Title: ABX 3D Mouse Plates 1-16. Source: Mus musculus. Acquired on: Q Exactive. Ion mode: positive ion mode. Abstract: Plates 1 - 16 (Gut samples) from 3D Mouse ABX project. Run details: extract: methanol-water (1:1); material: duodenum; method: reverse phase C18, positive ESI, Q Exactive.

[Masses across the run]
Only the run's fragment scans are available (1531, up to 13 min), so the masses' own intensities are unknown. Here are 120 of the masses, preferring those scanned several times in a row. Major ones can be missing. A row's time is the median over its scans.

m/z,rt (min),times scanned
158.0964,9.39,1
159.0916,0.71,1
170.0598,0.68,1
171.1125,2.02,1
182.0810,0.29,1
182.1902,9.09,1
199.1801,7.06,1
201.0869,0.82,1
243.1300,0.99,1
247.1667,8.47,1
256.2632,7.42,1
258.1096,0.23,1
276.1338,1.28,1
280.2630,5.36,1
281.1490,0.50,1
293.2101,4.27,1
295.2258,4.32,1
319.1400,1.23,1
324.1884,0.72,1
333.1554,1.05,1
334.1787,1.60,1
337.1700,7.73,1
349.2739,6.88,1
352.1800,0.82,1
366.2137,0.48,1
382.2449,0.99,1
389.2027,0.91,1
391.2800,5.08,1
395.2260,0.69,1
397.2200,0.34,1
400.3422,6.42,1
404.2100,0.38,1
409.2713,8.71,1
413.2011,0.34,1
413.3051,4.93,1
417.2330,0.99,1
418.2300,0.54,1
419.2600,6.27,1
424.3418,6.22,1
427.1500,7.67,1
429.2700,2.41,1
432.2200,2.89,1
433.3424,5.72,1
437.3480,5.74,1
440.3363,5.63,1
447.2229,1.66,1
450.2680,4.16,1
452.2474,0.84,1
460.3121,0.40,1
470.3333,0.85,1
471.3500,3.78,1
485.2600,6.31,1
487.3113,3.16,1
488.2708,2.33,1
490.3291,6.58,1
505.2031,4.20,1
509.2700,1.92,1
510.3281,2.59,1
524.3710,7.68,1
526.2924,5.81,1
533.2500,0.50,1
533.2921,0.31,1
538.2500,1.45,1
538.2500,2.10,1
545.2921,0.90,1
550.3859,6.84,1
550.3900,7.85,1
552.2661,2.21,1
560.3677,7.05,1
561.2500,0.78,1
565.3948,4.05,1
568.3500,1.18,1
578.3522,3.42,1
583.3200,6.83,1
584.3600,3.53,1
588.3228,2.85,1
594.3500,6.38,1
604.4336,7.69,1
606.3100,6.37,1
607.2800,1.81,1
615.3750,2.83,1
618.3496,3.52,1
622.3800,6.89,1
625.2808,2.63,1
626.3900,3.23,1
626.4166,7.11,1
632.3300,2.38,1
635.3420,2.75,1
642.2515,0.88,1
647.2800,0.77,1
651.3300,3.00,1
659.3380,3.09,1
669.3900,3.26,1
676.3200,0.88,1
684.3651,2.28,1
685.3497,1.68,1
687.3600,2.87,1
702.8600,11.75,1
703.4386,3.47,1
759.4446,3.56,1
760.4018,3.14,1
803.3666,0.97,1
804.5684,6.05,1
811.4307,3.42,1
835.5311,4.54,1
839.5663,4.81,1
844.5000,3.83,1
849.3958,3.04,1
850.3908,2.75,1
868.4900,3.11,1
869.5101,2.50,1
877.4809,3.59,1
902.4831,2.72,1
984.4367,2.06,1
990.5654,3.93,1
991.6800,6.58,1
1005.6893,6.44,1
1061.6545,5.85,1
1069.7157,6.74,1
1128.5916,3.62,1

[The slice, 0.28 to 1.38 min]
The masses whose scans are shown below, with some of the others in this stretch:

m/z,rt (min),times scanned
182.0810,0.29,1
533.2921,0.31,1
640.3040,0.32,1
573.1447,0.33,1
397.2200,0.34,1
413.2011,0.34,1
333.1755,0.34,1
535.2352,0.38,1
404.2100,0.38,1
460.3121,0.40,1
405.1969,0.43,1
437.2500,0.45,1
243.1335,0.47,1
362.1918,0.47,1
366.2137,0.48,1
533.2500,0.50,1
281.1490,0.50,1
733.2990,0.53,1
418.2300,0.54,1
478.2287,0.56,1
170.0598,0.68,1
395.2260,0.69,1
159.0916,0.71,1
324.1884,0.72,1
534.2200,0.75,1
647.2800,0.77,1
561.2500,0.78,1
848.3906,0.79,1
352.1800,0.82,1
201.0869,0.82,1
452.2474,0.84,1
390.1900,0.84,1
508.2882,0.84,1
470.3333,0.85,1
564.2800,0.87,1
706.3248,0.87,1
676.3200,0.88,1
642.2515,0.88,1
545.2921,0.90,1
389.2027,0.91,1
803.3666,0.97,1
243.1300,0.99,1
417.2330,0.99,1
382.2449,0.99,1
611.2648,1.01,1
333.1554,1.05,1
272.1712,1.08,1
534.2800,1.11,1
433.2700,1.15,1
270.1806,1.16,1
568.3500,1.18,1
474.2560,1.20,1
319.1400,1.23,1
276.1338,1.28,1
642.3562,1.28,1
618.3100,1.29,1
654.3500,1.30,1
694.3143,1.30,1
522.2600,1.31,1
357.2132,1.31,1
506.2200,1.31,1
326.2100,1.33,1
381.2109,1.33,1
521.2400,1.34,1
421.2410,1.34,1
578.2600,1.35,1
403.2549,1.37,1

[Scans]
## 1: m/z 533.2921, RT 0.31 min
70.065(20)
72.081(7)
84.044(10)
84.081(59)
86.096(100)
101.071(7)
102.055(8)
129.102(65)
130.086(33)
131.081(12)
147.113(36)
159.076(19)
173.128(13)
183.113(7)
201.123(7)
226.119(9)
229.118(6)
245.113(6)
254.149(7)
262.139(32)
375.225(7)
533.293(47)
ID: Likely formula C22H40N6O9 ([M+H]+, ion C22H41N6O9+). Estimated probability 0.99.
Peak formulas, by exact mass: 70.065: C4H8N+; 72.081: C4H10N+; 84.044: C4H6NO+; 84.081: C5H10N+; 86.096: C5H12N+; 101.071: C4H9N2O+; 102.055: C4H8NO2+; 130.086: C6H12NO2+; 131.081: C5H11N2O2+; 147.113: C6H15N2O2+; 159.076: C6H11N2O3+; 173.128: C8H17N2O2+; 183.113: C9H15N2O2+; 201.123: C9H17N2O3+; 226.119: C10H16N3O3+; 229.118: C10H17N2O4+; 245.113: C10H17N2O5+; 254.149: C12H20N3O3+; 262.139: C10H20N3O5+; 375.225: C16H31N4O6+; 533.293: C22H41N6O9+ (precursor)
Chance of each structure for C22H40N6O9 [M+H]+: CC(C)CC(NC(=O)C(CO)NC(=O)C(C)N)C(=O)NC(CC(=O)O)C(=O)NC(CCCCN)C(=O)O (in silico), p=0.15; not listed, p=0.85

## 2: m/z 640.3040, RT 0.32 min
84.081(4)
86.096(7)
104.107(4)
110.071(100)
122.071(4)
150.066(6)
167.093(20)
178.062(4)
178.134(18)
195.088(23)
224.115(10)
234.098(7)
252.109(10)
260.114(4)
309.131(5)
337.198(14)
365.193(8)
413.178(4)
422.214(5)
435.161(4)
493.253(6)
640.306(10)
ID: Likely formula C26H41N9O10 ([M+H]+, ion C26H42N9O10+). Estimated probability 0.99.
Peak formulas, by exact mass: 86.096: C5H12N+; 110.071: C5H8N3+; 122.071: C6H8N3+; 150.066: C7H8N3O+; 167.093: C7H11N4O+; 178.134: C10H16N3+; 195.088: C8H11N4O2+; 224.115: C9H14N5O2+; 252.109: C10H14N5O3+; 309.131: C12H17N6O4+; 640.306: C26H42N9O10+ (precursor)

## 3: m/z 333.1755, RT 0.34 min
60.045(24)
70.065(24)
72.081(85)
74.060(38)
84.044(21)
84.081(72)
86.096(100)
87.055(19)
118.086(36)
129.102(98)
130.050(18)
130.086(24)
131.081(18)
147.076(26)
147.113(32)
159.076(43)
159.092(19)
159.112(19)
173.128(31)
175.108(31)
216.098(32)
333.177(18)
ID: Likely formula C13H24N4O6 ([M+H]+, ion C13H25N4O6+). Estimated probability 0.95.
Peak formulas, by exact mass: 60.045: C2H6NO+; 70.065: C4H8N+; 72.081: C4H10N+; 74.060: C3H8NO+; 84.044: C4H6NO+; 84.081: C5H10N+; 86.096: C5H12N+; 87.055: C3H7N2O+; 118.086: C5H12NO2+; 130.050: C5H8NO3+; 130.086: C6H12NO2+; 131.081: C5H11N2O2+; 147.076: C5H11N2O3+; 147.113: C6H15N2O2+; 159.076: C6H11N2O3+; 159.092: C10H11N2+; 159.112: C7H15N2O2+; 173.128: C8H17N2O2+; 175.108: C7H15N2O3+; 216.098: C8H14N3O4+; 333.177: C13H25N4O6+ (precursor)

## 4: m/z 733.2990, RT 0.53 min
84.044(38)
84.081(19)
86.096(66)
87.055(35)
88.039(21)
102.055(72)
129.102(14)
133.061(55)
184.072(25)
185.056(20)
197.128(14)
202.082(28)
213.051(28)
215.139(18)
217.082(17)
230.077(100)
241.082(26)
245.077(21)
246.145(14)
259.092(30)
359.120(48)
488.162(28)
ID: Likely formula C28H44N8O15 ([M+H]+, ion C28H45N8O15+). Estimated probability 0.94. Likely class: Polypeptides.
Peak formulas, by exact mass: 84.044: C4H6NO+; 84.081: C5H10N+; 86.096: C5H12N+; 87.055: C3H7N2O+; 88.039: C3H6NO2+; 102.055: C4H8NO2+; 133.061: C4H9N2O3+; 184.072: C7H10N3O3+; 185.056: C7H9N2O4+; 197.128: C10H17N2O2+; 202.082: C7H12N3O4+; 213.051: C8H9N2O5+; 215.139: C10H19N2O3+; 217.082: C8H13N2O5+; 230.077: C8H12N3O5+; 241.082: C10H13N2O5+; 245.077: C9H13N2O6+; 246.145: C10H20N3O4+; 259.092: C10H15N2O6+

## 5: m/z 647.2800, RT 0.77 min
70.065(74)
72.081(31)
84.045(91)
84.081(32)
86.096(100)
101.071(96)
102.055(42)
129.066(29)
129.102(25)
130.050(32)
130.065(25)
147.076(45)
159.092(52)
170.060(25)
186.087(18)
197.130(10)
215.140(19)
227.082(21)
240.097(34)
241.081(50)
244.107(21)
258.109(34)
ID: Likely formula C28H38N8O10 ([M+H]+, ion C28H39N8O10+). Estimated probability 0.91. Likely class: Polypeptides.
Peak formulas, by exact mass: 70.065: C4H8N+; 72.081: C4H10N+; 84.045: C4H6NO+; 84.081: C5H10N+; 86.096: C5H12N+; 101.071: C4H9N2O+; 102.055: C4H8NO2+; 129.066: C5H9N2O2+; 130.050: C5H8NO3+; 130.065: C9H8N+; 147.076: C5H11N2O3+; 159.092: C10H11N2+; 170.060: C11H8NO+; 186.087: C7H12N3O3+; 215.140: C10H19N2O3+; 227.082: C13H11N2O2+; 240.097: C10H14N3O4+; 241.081: C10H13N2O5+; 244.107: C13H14N3O2+

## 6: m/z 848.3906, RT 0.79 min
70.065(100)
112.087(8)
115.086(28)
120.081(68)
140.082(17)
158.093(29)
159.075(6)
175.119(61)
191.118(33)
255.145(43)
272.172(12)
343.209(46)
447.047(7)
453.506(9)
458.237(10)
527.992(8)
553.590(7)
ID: Likely formula C36H53N11O13 ([M+H]+, ion C36H54N11O13+). Estimated probability 0.94. Likely class: Polypeptides.
Peak formulas, by exact mass: 70.065: C4H8N+; 112.087: C5H10N3+; 115.086: C5H11N2O+; 120.081: C8H10N+; 140.082: C6H10N3O+; 158.093: C6H12N3O2+; 175.119: C6H15N4O2+; 191.118: C11H15N2O+; 255.145: C11H19N4O3+; 272.172: C11H22N5O3+

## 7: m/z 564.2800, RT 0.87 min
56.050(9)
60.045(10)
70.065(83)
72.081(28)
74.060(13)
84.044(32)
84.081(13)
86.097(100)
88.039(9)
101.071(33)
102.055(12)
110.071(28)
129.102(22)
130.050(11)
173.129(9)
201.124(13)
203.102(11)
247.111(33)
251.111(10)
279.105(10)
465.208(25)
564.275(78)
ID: Small ions: 130.050 C5H8NO3+, 110.071 C5H8N3+, 102.055 C4H8NO2+, 101.071 C4H9N2O+, 88.039 C3H6NO2+, 86.097 C5H12N+, 84.081 C5H10N+, 84.044 C4H6NO+, 74.060 C3H8NO+, 72.081 C4H10N+, 70.065 C4H8N+, 60.045 C2H6NO+, 56.050 C3H6N+. Often a marker: 110.071 (histidine immonium), 86.097 (leucine or isoleucine immonium), 84.044 (glutamate or glutamine fragment); isomers are possible.

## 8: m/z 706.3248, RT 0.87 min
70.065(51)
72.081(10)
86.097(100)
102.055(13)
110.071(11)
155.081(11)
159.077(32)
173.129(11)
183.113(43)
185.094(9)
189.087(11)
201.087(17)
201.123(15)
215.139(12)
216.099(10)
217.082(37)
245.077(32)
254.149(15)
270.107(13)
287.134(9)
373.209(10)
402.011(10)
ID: Small ions: 173.129 C8H17N2O2+, 159.077 C6H11N2O3+, 155.081 C7H11N2O2+, 110.071 C5H8N3+, 102.055 C4H8NO2+, 86.097 C5H12N+, 72.081 C4H10N+, 70.065 C4H8N+. Often a marker: 86.097 (leucine or isoleucine immonium), 70.065 (proline immonium); isomers are possible.

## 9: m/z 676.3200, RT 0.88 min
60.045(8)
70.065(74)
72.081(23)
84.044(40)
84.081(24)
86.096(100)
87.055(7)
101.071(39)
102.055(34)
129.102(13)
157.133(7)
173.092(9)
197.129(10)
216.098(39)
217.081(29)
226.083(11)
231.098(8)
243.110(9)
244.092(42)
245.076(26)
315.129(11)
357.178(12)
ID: Small ions: 173.092 C7H13N2O3+, 157.133 C8H17N2O+, 102.055 C4H8NO2+, 101.071 C4H9N2O+, 87.055 C3H7N2O+, 86.096 C5H12N+, 84.081 C5H10N+, 84.044 C4H6NO+, 72.081 C4H10N+, 70.065 C4H8N+, 60.045 C2H6NO+. Often a marker: 86.096 (leucine or isoleucine immonium), 84.081 (lysine or pipecolate immonium), 84.044 (glutamate or glutamine fragment); isomers are possible.

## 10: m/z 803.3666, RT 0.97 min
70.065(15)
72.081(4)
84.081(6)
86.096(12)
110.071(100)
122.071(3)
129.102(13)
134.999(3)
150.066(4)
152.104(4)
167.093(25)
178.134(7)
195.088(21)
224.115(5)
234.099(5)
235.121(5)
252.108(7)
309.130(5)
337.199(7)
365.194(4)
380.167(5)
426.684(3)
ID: Small ions: 110.071 C5H8N3+, 86.096 C5H12N+, 84.081 C5H10N+, 70.065 C4H8N+. Often a marker: 110.071 (histidine immonium), 70.065 (proline immonium); isomers are possible.

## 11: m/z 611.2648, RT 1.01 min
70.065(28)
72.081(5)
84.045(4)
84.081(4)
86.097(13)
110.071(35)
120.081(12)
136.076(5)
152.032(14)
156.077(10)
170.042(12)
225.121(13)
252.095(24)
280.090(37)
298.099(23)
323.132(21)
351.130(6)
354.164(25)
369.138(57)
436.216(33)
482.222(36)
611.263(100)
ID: Likely formula C24H40N6O11 ([M+Na]+, ion C24H40N6NaO11+). Estimated probability 0.98. Likely class: Polypeptides.
Peak formulas, by exact mass: 70.065: C4H8N+; 72.081: C4H10N+; 84.045: C4H6NO+; 84.081: C5H10N+; 86.097: C5H12N+; 110.071: C5H8N3+; 120.081: C8H10N+; 136.076: C8H10NO+; 152.032: C5H7NNaO3+; 156.077: C6H10N3O2+; 170.042: C5H9NNaO4+; 225.121: C9H18N2NaO3+; 252.095: C9H15N3NaO4+; 298.099: C7H16N5O8+; 354.164: C14H25N3NaO6+; 482.222: C19H33N5NaO8+; 611.263: C24H40N6NaO11+ (precursor)

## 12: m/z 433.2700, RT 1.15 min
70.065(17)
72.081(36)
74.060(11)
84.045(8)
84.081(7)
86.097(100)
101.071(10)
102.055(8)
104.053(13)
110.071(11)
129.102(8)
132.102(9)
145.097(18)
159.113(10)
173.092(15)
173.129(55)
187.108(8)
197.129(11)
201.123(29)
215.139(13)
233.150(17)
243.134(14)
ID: Formula candidates: C24H37N2O5+, score 0.42. Small ions: 173.129 C8H17N2O2+, 173.092 C7H13N2O3+, 159.113 C7H15N2O2+, 145.097 C6H13N2O2+, 132.102 C6H14NO2+, 110.071 C5H8N3+, 102.055 C4H8NO2+, 101.071 C4H9N2O+, 86.097 C5H12N+, 84.081 C5H10N+, 84.045 C4H6NO+, 74.060 C3H8NO+, 72.081 C4H10N+, 70.065 C4H8N+. Often a marker: 86.097 (leucine or isoleucine immonium), 70.065 (proline immonium); isomers are possible.

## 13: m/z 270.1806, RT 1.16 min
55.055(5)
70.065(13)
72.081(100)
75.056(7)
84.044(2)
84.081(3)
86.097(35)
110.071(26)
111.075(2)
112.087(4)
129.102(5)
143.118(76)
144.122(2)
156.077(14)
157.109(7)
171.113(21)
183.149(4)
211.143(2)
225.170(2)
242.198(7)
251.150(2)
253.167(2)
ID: Composition C13H24N3O3+; not identified further. Possibly formed in the source. Estimated probability 0.91.
Peak formulas, by exact mass: 55.055: C4H7+; 70.065: C4H8N+; 72.081: C4H10N+; 75.056: C2H7N2O+; 86.097: C5H12N+; 110.071: C5H8N3+; 112.087: C5H10N3+; 143.118: C7H15N2O+; 156.077: C6H10N3O2+; 171.113: C8H15N2O2+; 183.149: C10H19N2O+

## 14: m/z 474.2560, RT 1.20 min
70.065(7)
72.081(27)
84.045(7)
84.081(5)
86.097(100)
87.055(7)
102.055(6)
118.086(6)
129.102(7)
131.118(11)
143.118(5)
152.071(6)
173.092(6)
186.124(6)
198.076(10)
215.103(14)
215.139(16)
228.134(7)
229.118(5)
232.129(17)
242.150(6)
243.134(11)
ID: Likely formula C20H35N5O8 ([M+H]+, ion C20H36N5O8+). Estimated probability 0.93.
Peak formulas, by exact mass: 70.065: C4H8N+; 72.081: C4H10N+; 84.045: C4H6NO+; 84.081: C5H10N+; 86.097: C5H12N+; 87.055: C3H7N2O+; 102.055: C4H8NO2+; 118.086: C5H12NO2+; 131.118: C6H15N2O+; 143.118: C7H15N2O+; 152.071: C8H10NO2+; 173.092: C7H13N2O3+; 186.124: C8H16N3O2+; 198.076: C9H12NO4+; 215.103: C9H15N2O4+; 215.139: C10H19N2O3+; 228.134: C10H18N3O3+; 229.118: C10H17N2O4+; 232.129: C9H18N3O4+; 242.150: C11H20N3O3+; 243.134: C11H19N2O4+
Chance of each structure for C20H35N5O8 [M+H]+: CC(C)CC(N)C(=O)NC(CCC(=O)O)C(=O)NC(CC(N)=O)C(=O)NC(C(=O)O)C(C)C (in silico), p=0.12; not listed, p=0.88

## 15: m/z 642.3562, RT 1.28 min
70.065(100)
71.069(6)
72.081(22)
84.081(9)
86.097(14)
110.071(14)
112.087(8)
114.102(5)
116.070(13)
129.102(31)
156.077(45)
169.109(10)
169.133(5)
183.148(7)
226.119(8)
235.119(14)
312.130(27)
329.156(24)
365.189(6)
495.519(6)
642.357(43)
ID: Small ions: 156.077 C6H10N3O2+, 116.070 C5H10NO2+, 114.102 C5H12N3+, 112.087 C5H10N3+, 110.071 C5H8N3+, 86.097 C5H12N+, 84.081 C5H10N+, 72.081 C4H10N+, 70.065 C4H8N+. Often a marker: 70.065 (proline immonium); isomers are possible.

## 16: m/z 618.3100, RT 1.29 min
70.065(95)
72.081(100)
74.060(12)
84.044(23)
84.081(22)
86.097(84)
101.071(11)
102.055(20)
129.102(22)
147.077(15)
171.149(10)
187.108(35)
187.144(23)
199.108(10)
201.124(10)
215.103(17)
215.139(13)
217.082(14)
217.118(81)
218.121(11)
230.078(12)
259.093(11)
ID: Small ions: 171.149 C9H19N2O+, 147.077 C5H11N2O3+, 102.055 C4H8NO2+, 101.071 C4H9N2O+, 86.097 C5H12N+, 84.081 C5H10N+, 84.044 C4H6NO+, 74.060 C3H8NO+, 72.081 C4H10N+, 70.065 C4H8N+. Often a marker: 86.097 (leucine or isoleucine immonium), 84.081 (lysine or pipecolate immonium), 84.044 (glutamate or glutamine fragment); isomers are possible.

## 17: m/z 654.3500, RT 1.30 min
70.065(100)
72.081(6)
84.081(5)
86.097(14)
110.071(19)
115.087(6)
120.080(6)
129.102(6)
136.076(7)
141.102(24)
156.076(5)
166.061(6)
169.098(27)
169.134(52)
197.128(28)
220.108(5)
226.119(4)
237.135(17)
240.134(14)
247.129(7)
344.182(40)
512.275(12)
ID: Ion formula probably C34H48N5O8+. Estimated probability 0.53.
Peak formulas, by exact mass: 70.065: C4H8N+; 72.081: C4H10N+; 84.081: C5H10N+; 86.097: C5H12N+; 110.071: C5H8N3+; 115.087: C5H11N2O+; 120.080: C8H10N+; 136.076: C8H10NO+; 141.102: C7H13N2O+; 156.076: C6H10N3O2+; 166.061: C7H8N3O2+; 169.098: C8H13N2O2+; 169.134: C9H17N2O+; 197.128: C10H17N2O2+; 220.108: C11H14N3O2+; 226.119: C10H16N3O3+; 237.135: C11H17N4O2+; 240.134: C11H18N3O3+; 247.129: C10H19N2O5+; 344.182: C15H26N3O6+; 512.275: C28H38N3O6+

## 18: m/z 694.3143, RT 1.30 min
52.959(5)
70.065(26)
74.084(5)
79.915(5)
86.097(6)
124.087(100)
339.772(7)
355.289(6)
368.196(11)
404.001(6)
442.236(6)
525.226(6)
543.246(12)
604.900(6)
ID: Likely formula C32H45N7O9 ([M+Na]+, ion C32H45N7NaO9+). Another ion of the same compound would help confirm this. Estimated probability 0.71.
Peak formulas, by exact mass: 70.065: C4H8N+; 86.097: C5H12N+; 124.087: C6H10N3+

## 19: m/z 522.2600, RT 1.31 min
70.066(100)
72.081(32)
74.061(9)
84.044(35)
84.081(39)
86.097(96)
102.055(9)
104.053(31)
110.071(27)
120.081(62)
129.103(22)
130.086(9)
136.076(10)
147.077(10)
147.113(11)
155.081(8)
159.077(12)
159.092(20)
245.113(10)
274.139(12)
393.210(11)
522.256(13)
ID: Ion formula probably C21H40N5O8S+. A better scan would help confirm this. Estimated probability 0.61.
Peak formulas, by exact mass: 70.066: C4H8N+; 72.081: C4H10N+; 74.061: C3H8NO+; 84.044: C4H6NO+; 84.081: C5H10N+; 86.097: C5H12N+; 102.055: C4H8NO2+; 104.053: C4H10NS+; 110.071: C5H8N3+; 120.081: C8H10N+; 130.086: C6H12NO2+; 136.076: C8H10NO+; 147.077: C5H11N2O3+; 147.113: C6H15N2O2+; 155.081: C7H11N2O2+; 159.077: C6H11N2O3+; 159.092: C10H11N2+; 245.113: C10H17N2O5+; 274.139: C11H20N3O5+; 522.256: C21H40N5O8S+ (precursor)

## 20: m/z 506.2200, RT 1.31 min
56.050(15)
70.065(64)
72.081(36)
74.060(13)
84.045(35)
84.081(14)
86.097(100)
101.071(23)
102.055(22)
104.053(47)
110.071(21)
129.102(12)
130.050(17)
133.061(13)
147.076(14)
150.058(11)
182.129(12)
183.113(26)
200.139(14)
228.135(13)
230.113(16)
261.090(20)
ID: Small ions: 147.076 C5H11N2O3+, 130.050 C5H8NO3+, 110.071 C5H8N3+, 102.055 C4H8NO2+, 101.071 C4H9N2O+, 86.097 C5H12N+, 84.081 C5H10N+, 84.045 C4H6NO+, 74.060 C3H8NO+, 72.081 C4H10N+, 70.065 C4H8N+, 56.050 C3H6N+. Often a marker: 110.071 (histidine immonium), 86.097 (leucine or isoleucine immonium), 84.045 (glutamate or glutamine fragment); isomers are possible.

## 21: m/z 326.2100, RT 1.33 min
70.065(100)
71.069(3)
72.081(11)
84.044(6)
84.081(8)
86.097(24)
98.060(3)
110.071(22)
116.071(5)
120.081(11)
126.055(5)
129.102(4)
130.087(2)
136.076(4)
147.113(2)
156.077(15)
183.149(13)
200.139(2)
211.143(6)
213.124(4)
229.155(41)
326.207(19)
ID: Formula candidates: C13H32N3O4S+, score 0.19. Small ions: 120.081 C8H10N+, 110.071 C5H8N3+, 86.097 C5H12N+, 84.081 C5H10N+, 84.044 C4H6NO+, 72.081 C4H10N+, 70.065 C4H8N+. Often a marker: 110.071 (histidine immonium), 86.097 (leucine or isoleucine immonium), 70.065 (proline immonium); isomers are possible.

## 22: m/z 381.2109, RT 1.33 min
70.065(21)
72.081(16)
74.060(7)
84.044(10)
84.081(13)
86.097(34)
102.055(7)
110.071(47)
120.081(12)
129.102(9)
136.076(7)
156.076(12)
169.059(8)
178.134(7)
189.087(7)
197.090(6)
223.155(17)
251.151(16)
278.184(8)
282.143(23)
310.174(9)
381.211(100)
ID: Likely formula C16H30N4O5 ([M+Na]+, ion C16H30N4NaO5+). Estimated probability 0.76.
Peak formulas, by exact mass: 70.065: C4H8N+; 72.081: C4H10N+; 74.060: C3H8NO+; 84.044: C4H6NO+; 84.081: C5H10N+; 86.097: C5H12N+; 102.055: C4H8NO2+; 110.071: C5H8N3+; 120.081: C8H10N+; 136.076: C8H10NO+; 156.076: C6H10N3O2+; 169.059: C5H10N2NaO3+; 178.134: C10H16N3+; 189.087: C7H13N2O4+; 197.090: C7H14N2NaO3+; 223.155: C11H19N4O+; 251.151: C12H19N4O2+; 278.184: C13H25N3NaO2+; 282.143: C11H21N3NaO4+; 310.174: C13H25N3NaO4+; 381.211: C16H30N4NaO5+ (precursor)
Chance of each structure for C16H30N4O5 [M+Na]+: Ile-Gln-Val, CCC(C)C(N)C(=O)NC(CCC(N)=O)C(=O)NC(C(=O)O)C(C)C, p=0.14; Leu-Gln-Val, CC(C)CC(N)C(=O)NC(CCC(N)=O)C(=O)NC(C(=O)O)C(C)C, p=0.03; not listed, p=0.83

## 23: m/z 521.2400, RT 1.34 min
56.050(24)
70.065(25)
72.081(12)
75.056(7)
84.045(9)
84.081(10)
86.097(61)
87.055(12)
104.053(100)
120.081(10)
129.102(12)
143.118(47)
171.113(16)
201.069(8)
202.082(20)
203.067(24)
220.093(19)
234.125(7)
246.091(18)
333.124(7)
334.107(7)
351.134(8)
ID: Likely formula C20H36N6O8S ([M+H]+, ion C20H37N6O8S+). Estimated probability 0.78.
Peak formulas, by exact mass: 56.050: C3H6N+; 70.065: C4H8N+; 72.081: C4H10N+; 75.056: C2H7N2O+; 84.045: C4H6NO+; 84.081: C5H10N+; 86.097: C5H12N+; 87.055: C3H7N2O+; 104.053: C4H10NS+; 120.081: C8H10N+; 143.118: C7H15N2O+; 171.113: C8H15N2O2+; 202.082: C7H12N3O4+; 203.067: C7H11N2O5+; 220.093: C7H14N3O5+; 333.124: C12H21N4O5S+; 334.107: C12H20N3O6S+; 351.134: C12H23N4O6S+

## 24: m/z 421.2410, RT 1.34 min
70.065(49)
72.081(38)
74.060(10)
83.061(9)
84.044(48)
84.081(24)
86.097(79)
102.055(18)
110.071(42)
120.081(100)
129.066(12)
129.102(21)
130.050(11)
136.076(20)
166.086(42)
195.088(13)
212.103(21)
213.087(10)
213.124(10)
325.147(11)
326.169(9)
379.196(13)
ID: Ion formula probably C16H33N6O7+. Another ion of the same compound would help confirm this. Estimated probability 0.59.
Peak formulas, by exact mass: 70.065: C4H8N+; 72.081: C4H10N+; 74.060: C3H8NO+; 83.061: C4H7N2+; 84.044: C4H6NO+; 84.081: C5H10N+; 86.097: C5H12N+; 102.055: C4H8NO2+; 110.071: C5H8N3+; 120.081: C8H10N+; 129.066: C5H9N2O2+; 130.050: C5H8NO3+; 136.076: C8H10NO+; 166.086: C9H12NO2+; 195.088: C8H11N4O2+; 212.103: C9H14N3O3+; 213.087: C9H13N2O4+; 213.124: C10H17N2O3+; 325.147: C9H21N6O7+

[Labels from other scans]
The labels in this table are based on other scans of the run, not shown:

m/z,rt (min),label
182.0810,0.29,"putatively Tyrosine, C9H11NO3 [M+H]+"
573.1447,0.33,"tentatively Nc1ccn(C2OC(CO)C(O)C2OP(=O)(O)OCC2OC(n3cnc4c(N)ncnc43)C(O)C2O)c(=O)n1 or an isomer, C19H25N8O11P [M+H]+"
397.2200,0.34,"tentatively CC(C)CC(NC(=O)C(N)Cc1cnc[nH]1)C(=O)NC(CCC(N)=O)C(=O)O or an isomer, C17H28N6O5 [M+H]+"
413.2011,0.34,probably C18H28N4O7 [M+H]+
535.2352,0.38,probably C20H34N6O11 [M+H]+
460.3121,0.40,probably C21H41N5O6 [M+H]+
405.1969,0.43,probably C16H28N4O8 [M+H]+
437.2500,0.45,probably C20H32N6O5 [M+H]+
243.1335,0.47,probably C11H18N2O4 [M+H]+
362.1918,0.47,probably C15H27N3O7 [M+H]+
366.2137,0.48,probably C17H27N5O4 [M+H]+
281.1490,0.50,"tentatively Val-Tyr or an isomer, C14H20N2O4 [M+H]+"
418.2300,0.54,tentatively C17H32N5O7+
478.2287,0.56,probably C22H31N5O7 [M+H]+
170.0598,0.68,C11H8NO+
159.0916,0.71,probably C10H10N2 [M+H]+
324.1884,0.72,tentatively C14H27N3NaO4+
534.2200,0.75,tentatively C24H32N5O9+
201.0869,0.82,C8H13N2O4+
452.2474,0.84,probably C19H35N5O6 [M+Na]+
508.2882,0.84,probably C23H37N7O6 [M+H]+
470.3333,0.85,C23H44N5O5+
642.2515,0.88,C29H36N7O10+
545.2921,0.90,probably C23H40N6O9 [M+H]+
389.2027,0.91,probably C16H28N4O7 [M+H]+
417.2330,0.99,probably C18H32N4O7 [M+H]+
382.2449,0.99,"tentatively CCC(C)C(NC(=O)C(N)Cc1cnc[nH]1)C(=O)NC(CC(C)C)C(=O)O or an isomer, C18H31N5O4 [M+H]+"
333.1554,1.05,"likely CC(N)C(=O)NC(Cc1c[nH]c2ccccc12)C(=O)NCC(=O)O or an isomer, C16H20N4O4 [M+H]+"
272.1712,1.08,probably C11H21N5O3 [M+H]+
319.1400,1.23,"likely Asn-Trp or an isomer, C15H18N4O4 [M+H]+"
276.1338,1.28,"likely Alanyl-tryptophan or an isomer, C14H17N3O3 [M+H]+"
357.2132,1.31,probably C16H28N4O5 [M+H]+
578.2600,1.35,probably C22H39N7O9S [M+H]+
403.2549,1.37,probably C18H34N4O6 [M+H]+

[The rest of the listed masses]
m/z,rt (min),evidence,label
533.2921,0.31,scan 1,probably C22H40N6O9 [M+H]+
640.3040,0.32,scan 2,probably C26H41N9O10 [M+H]+
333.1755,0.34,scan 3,probably C13H24N4O6 [M+H]+
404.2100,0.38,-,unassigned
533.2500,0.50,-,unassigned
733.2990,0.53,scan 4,probably C28H44N8O15 [M+H]+
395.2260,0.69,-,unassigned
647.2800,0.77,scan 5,probably C28H38N8O10 [M+H]+
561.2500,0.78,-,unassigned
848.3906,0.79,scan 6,probably C36H53N11O13 [M+H]+
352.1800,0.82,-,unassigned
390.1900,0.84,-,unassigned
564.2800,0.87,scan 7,unassigned
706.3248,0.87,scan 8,unassigned
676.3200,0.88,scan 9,unassigned
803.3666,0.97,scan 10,unassigned
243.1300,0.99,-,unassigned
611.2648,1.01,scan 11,probably C24H40N6O11 [M+Na]+
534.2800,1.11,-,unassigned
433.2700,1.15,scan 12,unassigned
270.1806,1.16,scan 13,probably C13H24N3O3+
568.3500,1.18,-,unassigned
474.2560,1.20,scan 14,probably C20H35N5O8 [M+H]+
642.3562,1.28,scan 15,unassigned
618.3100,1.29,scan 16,unassigned
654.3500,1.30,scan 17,tentatively C34H48N5O8+
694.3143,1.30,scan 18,probably C32H45N7O9 [M+Na]+
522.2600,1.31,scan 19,tentatively C21H40N5O8S+
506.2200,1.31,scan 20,unassigned
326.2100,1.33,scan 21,unassigned
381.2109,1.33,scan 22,probably C16H30N4O5 [M+Na]+
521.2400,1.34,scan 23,probably C20H36N6O8S [M+H]+
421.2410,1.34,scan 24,tentatively C16H33N6O7+